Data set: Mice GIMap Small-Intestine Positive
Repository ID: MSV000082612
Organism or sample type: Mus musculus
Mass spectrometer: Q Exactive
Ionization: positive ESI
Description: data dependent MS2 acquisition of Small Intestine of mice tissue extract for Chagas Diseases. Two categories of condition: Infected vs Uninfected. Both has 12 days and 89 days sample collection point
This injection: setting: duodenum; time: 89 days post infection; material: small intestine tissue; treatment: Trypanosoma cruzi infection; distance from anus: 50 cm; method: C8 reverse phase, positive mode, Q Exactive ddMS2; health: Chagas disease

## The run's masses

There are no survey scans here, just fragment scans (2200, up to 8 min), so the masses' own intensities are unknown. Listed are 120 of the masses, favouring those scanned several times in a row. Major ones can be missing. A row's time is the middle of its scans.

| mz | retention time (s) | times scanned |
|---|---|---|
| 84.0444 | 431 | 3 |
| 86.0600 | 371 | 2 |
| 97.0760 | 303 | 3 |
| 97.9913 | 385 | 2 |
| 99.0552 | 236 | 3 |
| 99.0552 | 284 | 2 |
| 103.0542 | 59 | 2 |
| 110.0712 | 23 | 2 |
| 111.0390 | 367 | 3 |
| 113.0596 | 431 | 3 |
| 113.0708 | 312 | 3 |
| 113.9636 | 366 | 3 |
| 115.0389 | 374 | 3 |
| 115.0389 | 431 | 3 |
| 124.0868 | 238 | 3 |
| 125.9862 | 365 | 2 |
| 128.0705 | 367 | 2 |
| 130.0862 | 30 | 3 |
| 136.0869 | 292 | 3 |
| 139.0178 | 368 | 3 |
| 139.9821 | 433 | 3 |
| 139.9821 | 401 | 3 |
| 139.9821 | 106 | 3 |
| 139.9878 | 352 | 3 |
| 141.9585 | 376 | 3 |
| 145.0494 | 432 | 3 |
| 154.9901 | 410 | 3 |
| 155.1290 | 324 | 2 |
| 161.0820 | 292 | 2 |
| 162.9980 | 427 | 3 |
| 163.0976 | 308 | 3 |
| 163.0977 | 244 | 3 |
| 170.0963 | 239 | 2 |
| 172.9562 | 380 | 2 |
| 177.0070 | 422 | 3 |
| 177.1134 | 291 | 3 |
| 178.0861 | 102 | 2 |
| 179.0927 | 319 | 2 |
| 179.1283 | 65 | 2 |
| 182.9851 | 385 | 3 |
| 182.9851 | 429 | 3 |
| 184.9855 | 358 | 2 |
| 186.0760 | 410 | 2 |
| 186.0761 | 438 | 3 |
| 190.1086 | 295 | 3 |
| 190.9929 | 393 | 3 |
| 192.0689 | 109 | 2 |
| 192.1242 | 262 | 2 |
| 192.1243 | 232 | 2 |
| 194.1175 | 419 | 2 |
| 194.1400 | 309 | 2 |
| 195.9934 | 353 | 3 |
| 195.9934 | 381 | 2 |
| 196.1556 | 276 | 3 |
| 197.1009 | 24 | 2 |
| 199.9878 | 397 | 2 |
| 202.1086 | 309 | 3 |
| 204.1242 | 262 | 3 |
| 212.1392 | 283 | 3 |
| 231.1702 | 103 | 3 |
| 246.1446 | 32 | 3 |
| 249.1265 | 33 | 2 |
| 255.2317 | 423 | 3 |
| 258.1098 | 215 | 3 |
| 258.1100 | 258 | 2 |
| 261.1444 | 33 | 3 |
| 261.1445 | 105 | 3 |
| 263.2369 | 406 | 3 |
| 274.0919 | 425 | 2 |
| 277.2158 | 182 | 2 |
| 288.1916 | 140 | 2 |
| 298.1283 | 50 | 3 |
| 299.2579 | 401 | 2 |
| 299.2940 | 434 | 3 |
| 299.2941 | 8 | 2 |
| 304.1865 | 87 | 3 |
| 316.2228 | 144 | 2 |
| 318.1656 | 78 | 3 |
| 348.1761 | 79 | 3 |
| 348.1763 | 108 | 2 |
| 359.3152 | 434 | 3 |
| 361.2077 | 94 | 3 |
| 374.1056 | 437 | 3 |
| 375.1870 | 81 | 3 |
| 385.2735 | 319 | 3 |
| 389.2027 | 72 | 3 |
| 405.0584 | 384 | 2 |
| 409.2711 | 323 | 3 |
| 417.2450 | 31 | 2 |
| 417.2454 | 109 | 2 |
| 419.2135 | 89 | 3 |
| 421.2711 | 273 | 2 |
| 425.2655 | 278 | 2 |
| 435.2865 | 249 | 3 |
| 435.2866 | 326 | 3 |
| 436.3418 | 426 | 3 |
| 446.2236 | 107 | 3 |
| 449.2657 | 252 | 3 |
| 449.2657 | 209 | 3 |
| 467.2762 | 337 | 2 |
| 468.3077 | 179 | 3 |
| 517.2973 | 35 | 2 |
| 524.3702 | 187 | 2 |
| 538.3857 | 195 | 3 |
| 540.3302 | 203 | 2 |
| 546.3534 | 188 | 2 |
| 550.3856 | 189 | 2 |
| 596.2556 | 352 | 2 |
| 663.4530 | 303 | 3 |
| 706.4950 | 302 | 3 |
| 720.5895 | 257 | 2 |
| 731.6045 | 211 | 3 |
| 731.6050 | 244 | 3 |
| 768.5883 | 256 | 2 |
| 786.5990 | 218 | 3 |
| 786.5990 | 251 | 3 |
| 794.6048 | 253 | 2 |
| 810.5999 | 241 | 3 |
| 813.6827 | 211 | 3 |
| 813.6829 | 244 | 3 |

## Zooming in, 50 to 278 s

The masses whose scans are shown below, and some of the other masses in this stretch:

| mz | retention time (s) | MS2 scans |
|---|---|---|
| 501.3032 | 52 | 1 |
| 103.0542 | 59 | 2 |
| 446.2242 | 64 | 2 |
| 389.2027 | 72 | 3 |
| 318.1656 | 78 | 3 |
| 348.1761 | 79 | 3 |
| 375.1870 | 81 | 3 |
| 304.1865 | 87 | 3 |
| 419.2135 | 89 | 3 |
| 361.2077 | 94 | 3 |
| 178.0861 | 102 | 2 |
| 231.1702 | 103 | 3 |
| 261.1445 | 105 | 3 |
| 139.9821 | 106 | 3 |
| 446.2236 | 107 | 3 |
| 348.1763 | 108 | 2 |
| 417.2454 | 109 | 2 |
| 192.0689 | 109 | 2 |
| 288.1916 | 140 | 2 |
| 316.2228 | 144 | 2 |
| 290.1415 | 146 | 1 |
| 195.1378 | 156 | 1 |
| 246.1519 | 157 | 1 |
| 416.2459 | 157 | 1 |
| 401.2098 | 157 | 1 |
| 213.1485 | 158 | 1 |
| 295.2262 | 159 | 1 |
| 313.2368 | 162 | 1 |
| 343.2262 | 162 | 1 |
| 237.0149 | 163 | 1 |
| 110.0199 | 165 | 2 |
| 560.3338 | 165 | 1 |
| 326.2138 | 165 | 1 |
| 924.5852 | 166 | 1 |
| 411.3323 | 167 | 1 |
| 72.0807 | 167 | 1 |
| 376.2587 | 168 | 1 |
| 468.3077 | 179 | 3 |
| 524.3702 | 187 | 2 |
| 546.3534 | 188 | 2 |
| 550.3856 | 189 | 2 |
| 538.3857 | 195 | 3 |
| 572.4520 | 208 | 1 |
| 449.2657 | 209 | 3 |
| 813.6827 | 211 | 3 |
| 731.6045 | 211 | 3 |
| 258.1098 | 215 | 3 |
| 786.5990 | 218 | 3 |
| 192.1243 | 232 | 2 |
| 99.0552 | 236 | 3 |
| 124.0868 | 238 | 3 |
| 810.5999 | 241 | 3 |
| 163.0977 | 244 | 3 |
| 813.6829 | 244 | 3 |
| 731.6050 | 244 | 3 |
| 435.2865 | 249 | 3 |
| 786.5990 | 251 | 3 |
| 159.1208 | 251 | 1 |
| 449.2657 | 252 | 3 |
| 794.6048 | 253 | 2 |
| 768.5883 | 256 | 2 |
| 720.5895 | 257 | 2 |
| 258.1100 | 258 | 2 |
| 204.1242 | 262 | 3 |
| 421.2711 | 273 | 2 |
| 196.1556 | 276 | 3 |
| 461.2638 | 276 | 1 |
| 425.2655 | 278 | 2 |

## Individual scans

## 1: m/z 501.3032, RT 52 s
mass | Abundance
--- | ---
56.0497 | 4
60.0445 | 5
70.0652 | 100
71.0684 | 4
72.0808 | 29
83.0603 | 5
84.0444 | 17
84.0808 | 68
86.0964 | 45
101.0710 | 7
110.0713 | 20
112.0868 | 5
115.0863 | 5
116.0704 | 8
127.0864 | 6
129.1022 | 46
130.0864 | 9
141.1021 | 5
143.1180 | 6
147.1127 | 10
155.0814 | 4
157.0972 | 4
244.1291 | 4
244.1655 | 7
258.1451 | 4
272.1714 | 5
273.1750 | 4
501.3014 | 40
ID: Best ion formula, uncertain: C22H41N6O7+. Confidence 0.54.
Assigned peaks: 60.0445 C2H6NO+; 70.0652 C4H8N+; 72.0808 C4H10N+; 83.0603 C4H7N2+; 84.0444 C4H6NO+; 84.0808 C5H10N+; 86.0964 C5H12N+; 101.0710 C4H9N2O+; 110.0713 C5H8N3+; 112.0868 C5H10N3+; 115.0863 C5H11N2O+; 116.0704 C5H10NO2+; 127.0864 C6H11N2O+; 129.1022 C6H13N2O+; 130.0864 C6H12NO2+; 141.1021 C7H13N2O+; 143.1180 C7H15N2O+; 147.1127 C6H15N2O2+; 155.0814 C7H11N2O2+; 244.1655 C11H22N3O3+; 258.1451 C11H20N3O4+; 272.1714 C11H22N5O3+; 501.3014 precursor

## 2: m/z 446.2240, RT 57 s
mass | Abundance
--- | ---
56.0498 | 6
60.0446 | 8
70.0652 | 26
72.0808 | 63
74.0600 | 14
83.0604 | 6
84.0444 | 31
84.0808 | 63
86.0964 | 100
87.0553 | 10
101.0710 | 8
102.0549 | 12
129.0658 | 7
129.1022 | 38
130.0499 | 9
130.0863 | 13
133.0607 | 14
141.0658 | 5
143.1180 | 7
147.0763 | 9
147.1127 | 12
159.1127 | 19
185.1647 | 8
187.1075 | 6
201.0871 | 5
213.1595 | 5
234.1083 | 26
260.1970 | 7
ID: Ion C18H32N5O8+, likely [M+H]+ of C18H31N5O8; structure open. Confidence 0.90.
Assigned peaks: 56.0498 C3H6N+; 60.0446 C2H6NO+; 70.0652 C4H8N+; 72.0808 C4H10N+; 74.0600 C3H8NO+; 83.0604 C4H7N2+; 84.0444 C4H6NO+; 84.0808 C5H10N+; 86.0964 C5H12N+; 87.0553 C3H7N2O+; 101.0710 C4H9N2O+; 102.0549 C4H8NO2+; 129.0658 C5H9N2O2+; 129.1022 C6H13N2O+; 130.0499 C5H8NO3+; 130.0863 C6H12NO2+; 133.0607 C4H9N2O3+; 141.0658 C6H9N2O2+; 143.1180 C7H15N2O+; 147.0763 C5H11N2O3+; 147.1127 C6H15N2O2+; 159.1127 C7H15N2O2+; 185.1647 C10H21N2O+; 187.1075 C8H15N2O3+; 201.0871 C8H13N2O4+; 213.1595 C11H21N2O2+; 234.1083 C8H16N3O5+; 260.1970 C12H26N3O3+ loss of C6H6N2O5

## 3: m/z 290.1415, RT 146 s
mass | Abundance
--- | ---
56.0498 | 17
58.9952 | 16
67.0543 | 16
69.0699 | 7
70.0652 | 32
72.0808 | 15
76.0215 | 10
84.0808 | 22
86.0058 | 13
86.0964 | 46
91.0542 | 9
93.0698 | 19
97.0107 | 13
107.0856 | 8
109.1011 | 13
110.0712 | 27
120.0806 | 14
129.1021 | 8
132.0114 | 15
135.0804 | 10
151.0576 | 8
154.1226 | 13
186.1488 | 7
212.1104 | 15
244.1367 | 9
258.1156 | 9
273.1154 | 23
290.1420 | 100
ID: Ion C13H24NO4S+, likely [M+H]+ of C13H23NO4S; structure open. Confidence 0.86.
Structure candidates for C13H23NO4S [M+H]+, most likely first: COC(=O)CCCCCCCC1NC(C(=O)O)CS1 (in silico) 21%; something else 79%
Assigned peaks: 56.0498 C3H6N+; 58.9952 C2H3S+; 67.0543 C5H7+; 69.0699 C5H9+; 70.0652 C4H8N+; 72.0808 C4H10N+; 76.0215 C2H6NS+; 84.0808 C5H10N+; 86.0058 C3H4NS+; 86.0964 C5H12N+; 91.0542 C7H7+; 93.0698 C7H9+ loss of C6H15NO4S; 97.0107 C5H5S+ loss of C8H19NO4; 107.0856 C8H11+ loss of C5H13NO4S; 109.1011 C8H13+ loss of C5H11NO4S; 120.0806 C8H10N+; 132.0114 C4H6NO2S+ loss of C9H18O2; 135.0804 C9H11O+; 151.0576 C9H11S+; 154.1226 C9H16NO+ loss of C4H8O3S; 186.1488 C10H20NO2+ loss of C3H4O2S; 212.1104 C11H18NOS+ loss of C2H6O3; 244.1367 C12H22NO2S+ loss of CH2O2; 258.1156 C12H20NO3S+ loss of CH4O; 273.1154 C13H21O4S+ loss of NH3; 290.1420 precursor

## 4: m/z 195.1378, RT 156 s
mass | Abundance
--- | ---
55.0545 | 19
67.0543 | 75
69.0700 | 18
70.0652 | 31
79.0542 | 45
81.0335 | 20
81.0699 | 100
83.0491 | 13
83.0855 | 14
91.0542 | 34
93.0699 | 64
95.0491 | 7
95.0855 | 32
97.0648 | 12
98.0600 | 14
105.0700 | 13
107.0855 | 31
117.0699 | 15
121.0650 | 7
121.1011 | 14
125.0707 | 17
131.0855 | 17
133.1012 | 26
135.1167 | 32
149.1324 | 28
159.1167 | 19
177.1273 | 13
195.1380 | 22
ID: Losses from the precursor: H2O to 177.1273, 2 H2O to 159.1167, CH2O2 to 149.1324, C2H4O2 to 135.1167. Small ions: 149.1324 C11H17+, 135.1167 C10H15+, 133.1012 C10H13+, 125.0707 C6H9N2O+, 121.1011 C9H13+, 121.0650 C8H9O+, 107.0855 C8H11+, 105.0700 C8H9+, 97.0648 C6H9O+, 95.0855 C7H11+, 95.0491 C6H7O+, 93.0699 C7H9+, 91.0542 C7H7+, 83.0855 C6H11+, 83.0491 C5H7O+, 81.0699 C6H9+, 81.0335 C5H5O+, 79.0542 C6H7+, 69.0700 C5H9+, 67.0543 C5H7+, 55.0545 C4H7+. No confident formula. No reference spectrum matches.

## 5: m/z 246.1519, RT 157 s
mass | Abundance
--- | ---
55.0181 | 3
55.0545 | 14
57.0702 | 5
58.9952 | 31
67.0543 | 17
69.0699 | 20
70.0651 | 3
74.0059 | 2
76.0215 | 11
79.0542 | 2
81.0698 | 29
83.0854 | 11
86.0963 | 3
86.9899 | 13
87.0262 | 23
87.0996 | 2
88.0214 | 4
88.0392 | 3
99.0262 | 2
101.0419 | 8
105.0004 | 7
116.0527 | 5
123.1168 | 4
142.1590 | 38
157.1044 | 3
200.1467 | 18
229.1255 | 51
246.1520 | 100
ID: [M+H]+ of C12H23NO2S, probably 2-octyl-1,3-thiazolidine-4-carboxylic acid, CCCCCCCCC1NC(C(=O)O)CS1. Confidence 0.73.
Structure candidates for C12H23NO2S [M+H]+, most likely first: 2-octyl-1,3-thiazolidine-4-carboxylic acid, CCCCCCCCC1NC(C(=O)O)CS1 73%; something else 27%
Assigned peaks: 55.0181 C3H3O+ loss of C9H21NOS; 55.0545 C4H7+ loss of C8H17NO2S; 57.0702 C4H9+ loss of C8H15NO2S; 58.9952 C2H3S+ loss of C10H21NO2; 67.0543 C5H7+ loss of C7H17NO2S; 69.0699 C5H9+ loss of C7H15NO2S; 70.0651 C4H8N+ loss of C8H16O2S; 74.0059 C2H4NS+ loss of C10H20O2; 76.0215 C2H6NS+ loss of C10H18O2; 79.0542 C6H7+; 81.0698 C6H9+ loss of C6H15NO2S; 83.0854 C6H11+ loss of C6H13NO2S; 86.0963 C5H12N+ loss of C7H12O2S; 86.9899 C3H3OS+ loss of C9H21NO; 87.0262 C4H7S+ loss of C8H17NO2; 88.0214 C3H6NS+ loss of C9H18O2; 88.0392 C3H6NO2+ loss of C9H18S; 99.0262 C5H7S+ loss of C7H17NO2; 101.0419 C5H9S+ loss of C7H15NO2; 105.0004 C3H5O2S+ loss of C9H19N; 116.0527 C5H10NS+ loss of C7H14O2; 123.1168 C9H15+ loss of C3H9NO2S; 142.1590 C9H20N+ loss of C3H4O2S; 157.1044 C9H17S+ loss of C3H7NO2; 200.1467 C11H22NS+ loss of CH2O2; 229.1255 C12H21O2S+ loss of NH3; 246.1520 precursor

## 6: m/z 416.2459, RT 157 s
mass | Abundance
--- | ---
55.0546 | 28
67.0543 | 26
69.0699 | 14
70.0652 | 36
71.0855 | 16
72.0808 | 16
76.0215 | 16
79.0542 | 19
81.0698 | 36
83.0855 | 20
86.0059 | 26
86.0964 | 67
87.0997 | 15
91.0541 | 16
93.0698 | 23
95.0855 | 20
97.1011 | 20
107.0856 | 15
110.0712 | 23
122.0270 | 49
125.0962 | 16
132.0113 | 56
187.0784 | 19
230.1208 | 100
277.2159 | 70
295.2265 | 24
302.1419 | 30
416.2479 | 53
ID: Ion C21H38NO5S+, likely [M+H]+ of C21H37NO5S; structure open. Confidence 0.74.
Assigned peaks: 55.0546 C4H7+; 67.0543 C5H7+; 69.0699 C5H9+; 70.0652 C4H8N+; 71.0855 C5H11+; 72.0808 C4H10N+; 76.0215 C2H6NS+; 79.0542 C6H7+; 81.0698 C6H9+; 83.0855 C6H11+; 86.0059 C3H4NS+; 86.0964 C5H12N+; 91.0541 C7H7+; 93.0698 C7H9+; 95.0855 C7H11+; 97.1011 C7H13+; 107.0856 C8H11+; 122.0270 C3H8NO2S+; 125.0962 C8H13O+; 132.0113 C4H6NO2S+; 187.0784 C9H15O2S+; 230.1208 C11H20NO2S+ loss of C10H18O3; 277.2159 C18H29O2+ loss of C3H9NO3S; 295.2265 C18H31O3+ loss of C3H7NO2S; 302.1419 C14H24NO4S+ loss of C7H14O; 416.2479 precursor

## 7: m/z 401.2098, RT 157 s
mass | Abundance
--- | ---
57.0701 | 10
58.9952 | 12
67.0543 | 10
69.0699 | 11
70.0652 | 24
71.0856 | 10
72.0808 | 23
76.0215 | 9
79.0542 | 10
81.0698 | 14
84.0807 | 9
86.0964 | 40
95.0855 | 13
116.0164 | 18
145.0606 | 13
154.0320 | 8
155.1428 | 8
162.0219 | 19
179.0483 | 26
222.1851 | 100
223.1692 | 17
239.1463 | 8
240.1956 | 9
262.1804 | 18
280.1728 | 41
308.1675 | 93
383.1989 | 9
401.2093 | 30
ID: Ion C19H33N2O5S+, likely [M+H]+ of C19H32N2O5S; structure open. Confidence 0.76. Class: Carboxylic acids and derivatives. This scan alone may not settle the call.
Assigned peaks: 57.0701 C4H9+; 58.9952 C2H3S+; 67.0543 C5H7+; 69.0699 C5H9+; 70.0652 C4H8N+; 71.0856 C5H11+; 72.0808 C4H10N+; 76.0215 C2H6NS+; 79.0542 C6H7+; 81.0698 C6H9+; 84.0807 C5H10N+; 86.0964 C5H12N+; 95.0855 C7H11+; 116.0164 C4H6NOS+; 145.0606 C5H9N2O3+; 154.0320 C7H8NOS+; 155.1428 C10H19O+; 162.0219 C5H8NO3S+; 222.1851 C14H24NO+ loss of C5H9NO4S; 223.1692 C14H23O2+ loss of C5H10N2O3S; 239.1463 C14H23OS+ loss of C5H10N2O4; 240.1956 C14H26NO2+ loss of C5H7NO3S; 262.1804 C16H24NO2+ loss of C3H9NO3S; 280.1728 C16H26NOS+ loss of C3H7NO4; 308.1675 C17H26NO2S+ loss of C2H7NO3; 383.1989 C19H31N2O4S+ loss of H2O; 401.2093 precursor

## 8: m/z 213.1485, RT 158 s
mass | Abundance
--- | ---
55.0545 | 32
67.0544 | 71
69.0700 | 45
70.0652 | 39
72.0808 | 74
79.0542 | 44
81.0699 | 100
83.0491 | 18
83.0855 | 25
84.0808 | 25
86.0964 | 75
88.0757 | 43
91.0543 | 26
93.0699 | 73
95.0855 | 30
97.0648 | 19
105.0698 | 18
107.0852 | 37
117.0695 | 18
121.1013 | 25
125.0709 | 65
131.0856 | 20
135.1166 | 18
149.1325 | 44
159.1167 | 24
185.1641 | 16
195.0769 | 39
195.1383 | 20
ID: Losses from the precursor: H2O to 195.1383, 3 H2O to 159.1167, CH2O2 + H2O to 149.1325. Small ions: 149.1325 C11H17+, 135.1166 C10H15+, 121.1013 C9H13+, 107.0852 C8H11+, 97.0648 C6H9O+, 95.0855 C7H11+, 93.0699 C7H9+, 83.0855 C6H11+, 83.0491 C5H7O+, 81.0699 C6H9+, 79.0542 C6H7+, 69.0700 C5H9+, 67.0544 C5H7+, 55.0545 C4H7+. No confident formula. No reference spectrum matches.

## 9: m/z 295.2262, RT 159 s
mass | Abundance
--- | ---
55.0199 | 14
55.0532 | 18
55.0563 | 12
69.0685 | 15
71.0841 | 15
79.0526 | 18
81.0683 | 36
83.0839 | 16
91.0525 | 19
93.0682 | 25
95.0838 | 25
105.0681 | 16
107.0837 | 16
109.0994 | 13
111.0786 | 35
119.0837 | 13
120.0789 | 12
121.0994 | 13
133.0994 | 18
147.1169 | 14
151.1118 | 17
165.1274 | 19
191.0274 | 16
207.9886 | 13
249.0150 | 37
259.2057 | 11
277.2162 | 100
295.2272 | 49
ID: Losses from the precursor: H2O to 277.2162, 2 H2O to 259.2057. Small ions: 165.1274 C11H17O+, 151.1118 C10H15O+, 147.1169 C11H15+. No confident formula. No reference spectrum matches.

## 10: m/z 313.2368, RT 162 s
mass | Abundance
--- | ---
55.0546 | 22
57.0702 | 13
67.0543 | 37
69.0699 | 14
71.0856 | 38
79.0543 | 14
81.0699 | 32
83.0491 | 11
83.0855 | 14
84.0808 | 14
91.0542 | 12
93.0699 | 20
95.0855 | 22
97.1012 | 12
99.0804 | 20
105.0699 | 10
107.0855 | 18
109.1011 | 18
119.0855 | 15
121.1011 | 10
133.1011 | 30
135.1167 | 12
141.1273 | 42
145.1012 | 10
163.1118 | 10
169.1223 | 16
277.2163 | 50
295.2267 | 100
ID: Losses from the precursor: H2O to 295.2267, 2 H2O to 277.2163. Small ions: 169.1223 C10H17O2+, 141.1273 C9H17O+, 135.1167 C10H15+, 121.1011 C9H13+, 109.1011 C8H13+, 107.0855 C8H11+, 105.0699 C8H9+, 99.0804 C6H11O+, 97.1012 C7H13+, 95.0855 C7H11+, 93.0699 C7H9+, 91.0542 C7H7+, 84.0808 C5H10N+, 83.0855 C6H11+, 83.0491 C5H7O+, 81.0699 C6H9+, 79.0543 C6H7+, 71.0856 C5H11+, 69.0699 C5H9+, 67.0543 C5H7+, 57.0702 C4H9+, 55.0546 C4H7+. No confident formula. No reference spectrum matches.

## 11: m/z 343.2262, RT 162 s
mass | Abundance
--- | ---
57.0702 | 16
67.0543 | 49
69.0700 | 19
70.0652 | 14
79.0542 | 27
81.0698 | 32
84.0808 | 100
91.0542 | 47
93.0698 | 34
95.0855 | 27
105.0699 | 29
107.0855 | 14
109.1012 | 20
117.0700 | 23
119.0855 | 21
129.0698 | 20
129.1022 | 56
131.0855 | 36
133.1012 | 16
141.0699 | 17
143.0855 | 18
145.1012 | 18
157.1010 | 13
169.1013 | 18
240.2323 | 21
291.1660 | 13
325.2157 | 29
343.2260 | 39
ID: Losses from the precursor: H2O to 325.2157. Small ions: 169.1013 C13H13+, 157.1010 C12H13+, 145.1012 C11H13+, 143.0855 C11H11+, 141.0699 C11H9+, 133.1012 C10H13+, 131.0855 C10H11+, 129.1022 C6H13N2O+, 129.0698 C10H9+, 119.0855 C9H11+, 117.0700 C9H9+, 109.1012 C8H13+, 107.0855 C8H11+, 105.0699 C8H9+, 95.0855 C7H11+, 93.0698 C7H9+, 91.0542 C7H7+, 84.0808 C5H10N+, 81.0698 C6H9+, 79.0542 C6H7+, 70.0652 C4H8N+, 69.0700 C5H9+, 67.0543 C5H7+, 57.0702 C4H9+. No confident formula. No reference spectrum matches.

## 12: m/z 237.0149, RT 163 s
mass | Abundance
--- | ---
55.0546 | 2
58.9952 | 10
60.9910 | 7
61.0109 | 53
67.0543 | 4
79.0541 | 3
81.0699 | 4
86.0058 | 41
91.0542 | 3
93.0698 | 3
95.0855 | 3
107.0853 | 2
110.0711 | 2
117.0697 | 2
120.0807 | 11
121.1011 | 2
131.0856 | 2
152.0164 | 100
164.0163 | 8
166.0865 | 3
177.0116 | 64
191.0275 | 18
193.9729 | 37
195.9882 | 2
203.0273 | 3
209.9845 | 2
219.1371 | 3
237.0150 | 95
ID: [M+H]+ of C10H8N2OS2; best candidate, uncertain: 2-(4,5-dihydro-1,3-thiazol-2-yl)-1,3-benzothiazol-6-ol, Oc1ccc2nc(C3=NCCS3)sc2c1. Confidence 0.50.
Structure candidates for C10H8N2OS2 [M+H]+, most likely first: 2-(4,5-dihydro-1,3-thiazol-2-yl)-1,3-benzothiazol-6-ol, Oc1ccc2nc(C3=NCCS3)sc2c1 50%; 2-(4,5-dihydro-1,3-thiazol-2-yl)-1,2-benzothiazol-3-one, O=c1c2ccccc2sn1C1=NCCS1 4%; 2-(4,5-dihydro-1,3-thiazol-2-yl)-1,3-benzothiazol-4-ol, Oc1cccc2sc(C3=NCCS3)nc12 4%; something else 42%
Assigned peaks: 58.9952 C2H3S+ loss of C8H6N2OS; 61.0109 C2H5S+ loss of C8H4N2OS; 86.0058 C3H4NS+ loss of C7H5NOS; 152.0164 C7H6NOS+ loss of C3H3NS; 164.0163 C8H6NOS+ loss of C2H3NS; 177.0116 C8H5N2OS+ loss of C2H4S; 191.0275 C9H7N2OS+ loss of CH2S; 237.0150 precursor

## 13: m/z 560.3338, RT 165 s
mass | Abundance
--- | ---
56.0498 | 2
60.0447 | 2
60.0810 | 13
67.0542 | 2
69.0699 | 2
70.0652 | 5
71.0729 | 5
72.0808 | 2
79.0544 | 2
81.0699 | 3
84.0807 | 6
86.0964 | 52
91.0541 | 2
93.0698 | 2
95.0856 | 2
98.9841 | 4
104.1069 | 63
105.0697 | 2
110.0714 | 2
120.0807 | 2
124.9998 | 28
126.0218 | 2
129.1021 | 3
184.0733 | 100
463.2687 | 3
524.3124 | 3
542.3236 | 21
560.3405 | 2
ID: Ion C28H51NO8P+, likely [M+H]+ of C28H50NO8P; structure open. Confidence 0.99. Class: Glycerophospholipids.
Assigned peaks: 60.0810 C3H10N+; 70.0652 C4H8N+; 84.0807 C5H10N+; 86.0964 C5H12N+; 104.1069 C5H14NO+; 124.9998 C2H6O4P+; 184.0733 C5H15NO4P+; 542.3236 C28H49NO7P+ loss of H2O; 560.3405 precursor

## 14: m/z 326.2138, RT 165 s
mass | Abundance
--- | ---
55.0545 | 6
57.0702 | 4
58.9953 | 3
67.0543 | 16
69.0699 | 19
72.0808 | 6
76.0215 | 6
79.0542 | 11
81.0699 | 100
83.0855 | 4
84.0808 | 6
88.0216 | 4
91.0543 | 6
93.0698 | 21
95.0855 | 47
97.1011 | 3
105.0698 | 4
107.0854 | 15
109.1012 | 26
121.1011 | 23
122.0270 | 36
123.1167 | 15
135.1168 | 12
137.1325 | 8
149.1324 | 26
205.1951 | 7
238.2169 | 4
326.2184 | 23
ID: [M+H]+ of C18H31NO2S; best candidate, uncertain: S-farnesylcysteine, CC(C)=CCCC(C)=CCCC(C)=CCSCC(N)C(=O)O. Confidence 0.70. Class: Prenol lipids.
Structure candidates for C18H31NO2S [M+H]+, most likely first: S-farnesylcysteine, CC(C)=CCCC(C)=CCCC(C)=CCSCC(N)C(=O)O 70%; CC(C)=CCCC(C)=CCCC(C)=CCNC(CS)C(=O)O 8%; something else 22%
Assigned peaks: 55.0545 C4H7+; 67.0543 C5H7+; 69.0699 C5H9+; 72.0808 C4H10N+; 76.0215 C2H6NS+; 79.0542 C6H7+; 81.0699 C6H9+; 83.0855 C6H11+; 84.0808 C5H10N+; 88.0216 C3H6NS+; 91.0543 C7H7+; 93.0698 C7H9+; 95.0855 C7H11+; 105.0698 C8H9+; 107.0854 C8H11+; 109.1012 C8H13+; 121.1011 C9H13+; 122.0270 C3H8NO2S+; 123.1167 C9H15+; 135.1168 C10H15+ loss of C8H17NO2S; 137.1325 C10H17+ loss of C8H15NO2S; 149.1324 C11H17+ loss of C7H15NO2S; 205.1951 C15H25+ loss of C3H7NO2S; 326.2184 precursor

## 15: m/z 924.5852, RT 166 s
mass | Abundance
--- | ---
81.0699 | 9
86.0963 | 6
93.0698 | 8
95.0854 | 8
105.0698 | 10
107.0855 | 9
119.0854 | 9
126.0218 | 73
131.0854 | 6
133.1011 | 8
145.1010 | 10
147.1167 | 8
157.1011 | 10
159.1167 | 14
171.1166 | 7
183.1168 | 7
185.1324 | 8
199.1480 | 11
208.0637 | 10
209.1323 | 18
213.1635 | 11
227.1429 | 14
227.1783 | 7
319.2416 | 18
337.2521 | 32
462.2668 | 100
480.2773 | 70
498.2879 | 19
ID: Small ions: 171.1166 C13H15+, 159.1167 C12H15+, 157.1011 C12H13+, 147.1167 C11H15+, 145.1010 C11H13+, 133.1011 C10H13+, 131.0854 C10H11+, 119.0854 C9H11+, 107.0855 C8H11+, 105.0698 C8H9+, 95.0854 C7H11+, 93.0698 C7H9+, 86.0963 C5H12N+, 81.0699 C6H9+. No confident formula. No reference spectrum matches.

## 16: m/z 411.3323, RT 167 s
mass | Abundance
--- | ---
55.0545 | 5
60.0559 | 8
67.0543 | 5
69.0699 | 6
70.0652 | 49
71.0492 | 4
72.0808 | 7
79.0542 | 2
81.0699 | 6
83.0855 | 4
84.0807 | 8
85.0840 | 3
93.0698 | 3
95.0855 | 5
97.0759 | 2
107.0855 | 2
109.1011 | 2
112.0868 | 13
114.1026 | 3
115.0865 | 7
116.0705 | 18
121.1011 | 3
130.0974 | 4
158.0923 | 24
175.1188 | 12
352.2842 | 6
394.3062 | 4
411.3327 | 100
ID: Tentatively the lipid FA 16:1 amide of arginine (C22H42N4O3, [M+H]+). Confidence 0.79.
Assigned peaks: 55.0545 C4H7+; 67.0543 C5H7+; 69.0699 C5H9+; 70.0652 C4H8N+; 71.0492 C4H7O+; 72.0808 C4H10N+; 79.0542 C6H7+; 81.0699 C6H9+; 83.0855 C6H11+; 84.0807 C5H10N+; 93.0698 C7H9+; 95.0855 C7H11+; 97.0759 C5H9N2+; 107.0855 C8H11+; 109.1011 C8H13+; 112.0868 C5H10N3+; 114.1026 C5H12N3+; 115.0865 C5H11N2O+; 116.0705 C5H10NO2+; 121.1011 C9H13+; 130.0974 C5H12N3O+; 158.0923 C6H12N3O2+; 175.1188 C6H15N4O2+; 352.2842 C21H38NO3+ loss of CH5N3; 394.3062 C22H40N3O3+ loss of NH3; 411.3327 precursor

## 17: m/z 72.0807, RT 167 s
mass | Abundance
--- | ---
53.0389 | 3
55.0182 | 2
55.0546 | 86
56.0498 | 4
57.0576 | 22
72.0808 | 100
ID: Composition C4H10N+; not identified further. Confidence 1.00.
Assigned peaks: 55.0546 C4H7+ loss of NH3; 56.0498 C3H6N+ loss of CH4; 72.0808 precursor

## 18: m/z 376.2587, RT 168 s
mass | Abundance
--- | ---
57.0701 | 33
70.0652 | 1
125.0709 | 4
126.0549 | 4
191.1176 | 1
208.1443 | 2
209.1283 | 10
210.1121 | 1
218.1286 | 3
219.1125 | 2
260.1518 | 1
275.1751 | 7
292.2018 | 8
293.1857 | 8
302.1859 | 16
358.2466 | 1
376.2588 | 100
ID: [M+H]+ of C21H33N3O3, probably CC(C)(C)C(=O)Nc1cc(NC(=O)C(C)(C)C)cc(NC(=O)C(C)(C)C)c1. Confidence 0.75.
Structure candidates for C21H33N3O3 [M+H]+, most likely first: CC(C)(C)C(=O)Nc1cc(NC(=O)C(C)(C)C)cc(NC(=O)C(C)(C)C)c1 75%; something else 25%
Assigned peaks: 57.0701 C4H9+; 125.0709 C6H9N2O+; 126.0549 C6H8NO2+; 208.1443 C11H18N3O+ loss of C10H16O2; 209.1283 C11H17N2O2+ loss of C10H17NO; 218.1286 C12H16N3O+ loss of C9H18O2; 219.1125 C12H15N2O2+ loss of C9H19NO; 275.1751 C16H23N2O2+ loss of C5H11NO; 292.2018 C16H26N3O2+ loss of C5H8O; 293.1857 C16H25N2O3+ loss of C5H9N; 302.1859 C17H24N3O2+ loss of C4H10O; 376.2588 precursor

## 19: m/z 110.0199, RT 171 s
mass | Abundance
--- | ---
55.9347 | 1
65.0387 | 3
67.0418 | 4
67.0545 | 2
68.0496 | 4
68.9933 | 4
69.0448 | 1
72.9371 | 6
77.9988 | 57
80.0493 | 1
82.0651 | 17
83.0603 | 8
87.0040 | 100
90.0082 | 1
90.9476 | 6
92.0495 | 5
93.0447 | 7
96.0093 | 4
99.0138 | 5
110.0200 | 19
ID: No confident formula. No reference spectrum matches.

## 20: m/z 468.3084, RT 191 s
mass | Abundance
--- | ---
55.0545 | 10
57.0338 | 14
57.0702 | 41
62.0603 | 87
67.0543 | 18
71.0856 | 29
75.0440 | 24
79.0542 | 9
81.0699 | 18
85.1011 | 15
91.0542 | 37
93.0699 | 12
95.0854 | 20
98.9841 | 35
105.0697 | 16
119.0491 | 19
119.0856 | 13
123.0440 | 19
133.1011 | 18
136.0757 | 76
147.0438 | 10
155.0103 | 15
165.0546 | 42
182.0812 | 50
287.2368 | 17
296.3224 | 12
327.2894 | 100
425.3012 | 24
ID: Composition C22H47NO7P+; not identified further. Confidence 0.91. Class: Glycerophospholipids. This scan alone may not settle the call.
Assigned peaks: 55.0545 C4H7+; 57.0338 C3H5O+; 57.0702 C4H9+; 62.0603 C2H8NO+; 67.0543 C5H7+; 71.0856 C5H11+; 75.0440 C3H7O2+; 79.0542 C6H7+; 81.0699 C6H9+; 85.1011 C6H13+; 91.0542 C7H7+; 93.0699 C7H9+; 95.0854 C7H11+; 98.9841 H4O4P+; 105.0697 C8H9+; 119.0491 C8H7O+; 119.0856 C9H11+; 123.0440 C7H7O2+; 133.1011 C10H13+; 136.0757 C8H10NO+; 147.0438 C9H7O2+; 155.0103 C3H8O5P+; 165.0546 C9H9O3+; 182.0812 C9H12NO3+; 287.2368 C20H31O+; 327.2894 C20H39O3+ loss of C2H8NO4P; 425.3012 C21H46O6P+ loss of HNCO

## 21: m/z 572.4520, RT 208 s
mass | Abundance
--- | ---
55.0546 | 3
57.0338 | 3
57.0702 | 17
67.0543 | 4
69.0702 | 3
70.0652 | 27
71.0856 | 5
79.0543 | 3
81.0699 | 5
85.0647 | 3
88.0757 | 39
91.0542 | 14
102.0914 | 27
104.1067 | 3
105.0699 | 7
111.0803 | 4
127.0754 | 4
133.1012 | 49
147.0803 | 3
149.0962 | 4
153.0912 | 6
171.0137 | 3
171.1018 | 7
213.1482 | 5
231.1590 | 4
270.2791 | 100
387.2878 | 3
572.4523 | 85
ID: Ranked ion formulas (unconfirmed): C32H62NO7+, score 0.87. Assuming C32H62NO7+: assigned product ions: 270.2791 C17H36NO+, 231.1590 C12H23O4+, 213.1482 C12H21O3+, 171.1018 C9H15O3+, 153.0912 C9H13O2+, 133.1012 C10H13+, 127.0754 C7H11O2+, 111.0803 C7H11O+, 105.0699 C8H9+, 91.0542 C7H7+, 81.0699 C6H9+, 71.0856 C5H11+, 67.0543 C5H7+, 57.0702 C4H9+. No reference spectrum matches.

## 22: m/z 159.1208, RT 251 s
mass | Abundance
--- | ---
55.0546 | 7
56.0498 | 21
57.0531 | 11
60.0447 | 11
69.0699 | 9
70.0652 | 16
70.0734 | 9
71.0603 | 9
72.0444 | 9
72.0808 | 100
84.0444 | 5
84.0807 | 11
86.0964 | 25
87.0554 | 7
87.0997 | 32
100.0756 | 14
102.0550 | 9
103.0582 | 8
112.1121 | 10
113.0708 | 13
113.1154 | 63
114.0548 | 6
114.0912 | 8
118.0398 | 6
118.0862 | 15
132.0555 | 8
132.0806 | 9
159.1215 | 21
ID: Ion C8H16NO2+, likely [M+H]+ of C8H15NO2; structure open. What was isolated is the M+1 isotope of that ion. Confidence 0.78.

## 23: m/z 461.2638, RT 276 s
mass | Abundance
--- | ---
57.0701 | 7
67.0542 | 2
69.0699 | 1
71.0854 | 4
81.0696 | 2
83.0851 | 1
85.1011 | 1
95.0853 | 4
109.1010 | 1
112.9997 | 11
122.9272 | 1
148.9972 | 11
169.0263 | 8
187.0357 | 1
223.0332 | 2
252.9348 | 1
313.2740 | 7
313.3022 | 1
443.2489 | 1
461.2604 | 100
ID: Ranked ion formulas (unconfirmed): C21H43NaO7P+, score 0.77. Top candidate: [M+Na]+ of C21H43O7P. Assuming C21H43NaO7P+: peaks explained: 313.2740 C19H37O3+, 223.0332 C5H13NaO6P+, 148.9972 C2H7NaO4P+, 109.1010 C8H13+, 95.0853 C7H11+, 85.1011 C6H13+, 83.0851 C6H11+, 81.0696 C6H9+, 71.0854 C5H11+, 69.0699 C5H9+, 67.0542 C5H7+, 57.0701 C4H9+. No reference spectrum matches.

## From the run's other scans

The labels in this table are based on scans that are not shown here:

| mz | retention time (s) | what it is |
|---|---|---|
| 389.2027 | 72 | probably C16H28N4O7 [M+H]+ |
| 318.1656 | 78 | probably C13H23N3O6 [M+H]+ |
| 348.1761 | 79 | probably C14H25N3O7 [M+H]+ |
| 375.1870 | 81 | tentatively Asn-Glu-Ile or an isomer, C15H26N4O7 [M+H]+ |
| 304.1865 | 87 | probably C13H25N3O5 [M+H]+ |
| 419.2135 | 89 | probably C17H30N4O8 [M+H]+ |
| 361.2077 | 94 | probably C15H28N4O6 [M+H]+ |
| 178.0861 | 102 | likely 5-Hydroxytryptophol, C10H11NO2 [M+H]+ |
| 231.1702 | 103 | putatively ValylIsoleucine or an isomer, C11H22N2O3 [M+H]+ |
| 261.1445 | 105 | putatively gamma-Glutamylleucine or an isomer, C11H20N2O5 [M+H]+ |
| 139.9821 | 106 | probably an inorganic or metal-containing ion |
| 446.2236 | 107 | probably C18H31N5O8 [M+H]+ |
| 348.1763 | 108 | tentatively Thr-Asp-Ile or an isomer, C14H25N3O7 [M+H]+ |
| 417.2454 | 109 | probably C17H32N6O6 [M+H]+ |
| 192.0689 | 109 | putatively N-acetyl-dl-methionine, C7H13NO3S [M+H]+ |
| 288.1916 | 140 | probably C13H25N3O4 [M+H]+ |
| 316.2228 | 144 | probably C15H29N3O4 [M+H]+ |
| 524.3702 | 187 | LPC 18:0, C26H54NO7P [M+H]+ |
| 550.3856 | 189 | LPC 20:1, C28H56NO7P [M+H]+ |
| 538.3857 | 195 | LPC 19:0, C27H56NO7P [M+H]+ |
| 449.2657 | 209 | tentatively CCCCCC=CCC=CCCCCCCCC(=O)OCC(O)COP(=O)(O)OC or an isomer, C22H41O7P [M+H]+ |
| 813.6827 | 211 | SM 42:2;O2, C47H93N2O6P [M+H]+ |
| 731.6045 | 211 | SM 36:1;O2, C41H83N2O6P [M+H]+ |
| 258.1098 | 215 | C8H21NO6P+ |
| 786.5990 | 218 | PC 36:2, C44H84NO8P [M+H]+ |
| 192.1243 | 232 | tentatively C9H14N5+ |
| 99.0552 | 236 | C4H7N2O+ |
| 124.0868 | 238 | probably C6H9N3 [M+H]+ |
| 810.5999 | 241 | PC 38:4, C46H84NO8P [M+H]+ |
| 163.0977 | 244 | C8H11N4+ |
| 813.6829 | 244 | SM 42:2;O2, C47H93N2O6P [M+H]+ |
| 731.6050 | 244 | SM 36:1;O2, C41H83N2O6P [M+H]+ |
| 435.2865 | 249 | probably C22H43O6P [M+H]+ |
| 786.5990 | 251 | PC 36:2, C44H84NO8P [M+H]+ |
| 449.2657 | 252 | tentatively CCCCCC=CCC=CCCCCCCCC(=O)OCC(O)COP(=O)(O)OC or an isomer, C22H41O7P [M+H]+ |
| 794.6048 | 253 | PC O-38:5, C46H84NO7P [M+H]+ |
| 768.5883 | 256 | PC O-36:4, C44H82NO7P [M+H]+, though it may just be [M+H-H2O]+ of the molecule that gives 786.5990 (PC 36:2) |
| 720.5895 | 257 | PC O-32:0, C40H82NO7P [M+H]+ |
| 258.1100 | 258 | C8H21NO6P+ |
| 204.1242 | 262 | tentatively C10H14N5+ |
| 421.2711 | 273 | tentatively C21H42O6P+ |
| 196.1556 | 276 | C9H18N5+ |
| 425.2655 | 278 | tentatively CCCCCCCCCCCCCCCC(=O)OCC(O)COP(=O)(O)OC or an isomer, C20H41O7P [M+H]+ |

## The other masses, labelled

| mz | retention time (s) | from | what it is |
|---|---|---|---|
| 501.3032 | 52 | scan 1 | tentatively C22H41N6O7+ |
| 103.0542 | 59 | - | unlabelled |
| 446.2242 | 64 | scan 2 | probably C18H31N5O8 [M+H]+ |
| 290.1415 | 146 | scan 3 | probably C13H23NO4S [M+H]+ |
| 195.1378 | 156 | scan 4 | unlabelled |
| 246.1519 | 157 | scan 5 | likely 2-octyl-1,3-thiazolidine-4-carboxylic acid, C12H23NO2S [M+H]+ |
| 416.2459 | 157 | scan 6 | probably C21H37NO5S [M+H]+ |
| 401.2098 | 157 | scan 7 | probably C19H32N2O5S [M+H]+ |
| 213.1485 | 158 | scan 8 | unlabelled |
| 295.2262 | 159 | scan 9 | unlabelled |
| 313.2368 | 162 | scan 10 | unlabelled |
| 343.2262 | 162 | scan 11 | unlabelled |
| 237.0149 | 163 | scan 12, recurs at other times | tentatively 2-(4,5-dihydro-1,3-thiazol-2-yl)-1,3-benzothiazol-6-ol, C10H8N2OS2 [M+H]+ (perhaps background, or a peak's tail) |
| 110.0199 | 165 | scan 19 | unlabelled |
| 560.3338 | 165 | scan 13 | probably C28H50NO8P [M+H]+ |
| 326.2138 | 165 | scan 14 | tentatively S-farnesylcysteine, C18H31NO2S [M+H]+ |
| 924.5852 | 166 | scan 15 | unlabelled |
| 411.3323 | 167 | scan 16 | tentatively FA 16:1 amide of arginine, C22H42N4O3 [M+H]+ |
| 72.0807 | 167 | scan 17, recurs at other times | C4H10N+ (perhaps background, or a peak's tail) |
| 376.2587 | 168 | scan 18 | likely CC(C)(C)C(=O)Nc1cc(NC(=O)C(C)(C)C)cc(NC(=O)C(C)(C)C)c1, C21H33N3O3 [M+H]+, usually a lab contaminant |
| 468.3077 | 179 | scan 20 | probably C22H47NO7P+ |
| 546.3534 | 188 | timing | probably [M+Na]+ of the molecule that gives 524.3702 (LPC 18:0) |
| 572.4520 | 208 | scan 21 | unlabelled |
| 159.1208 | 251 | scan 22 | perhaps an isotope peak of C8H16NO2+ |
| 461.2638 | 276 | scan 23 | unlabelled |

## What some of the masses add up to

- At 187 s, 2 masses probably come from one molecule, LPC 18:0 (C26H54NO7P): 524.3702 [M+H]+ and 546.3534 [M+Na]+.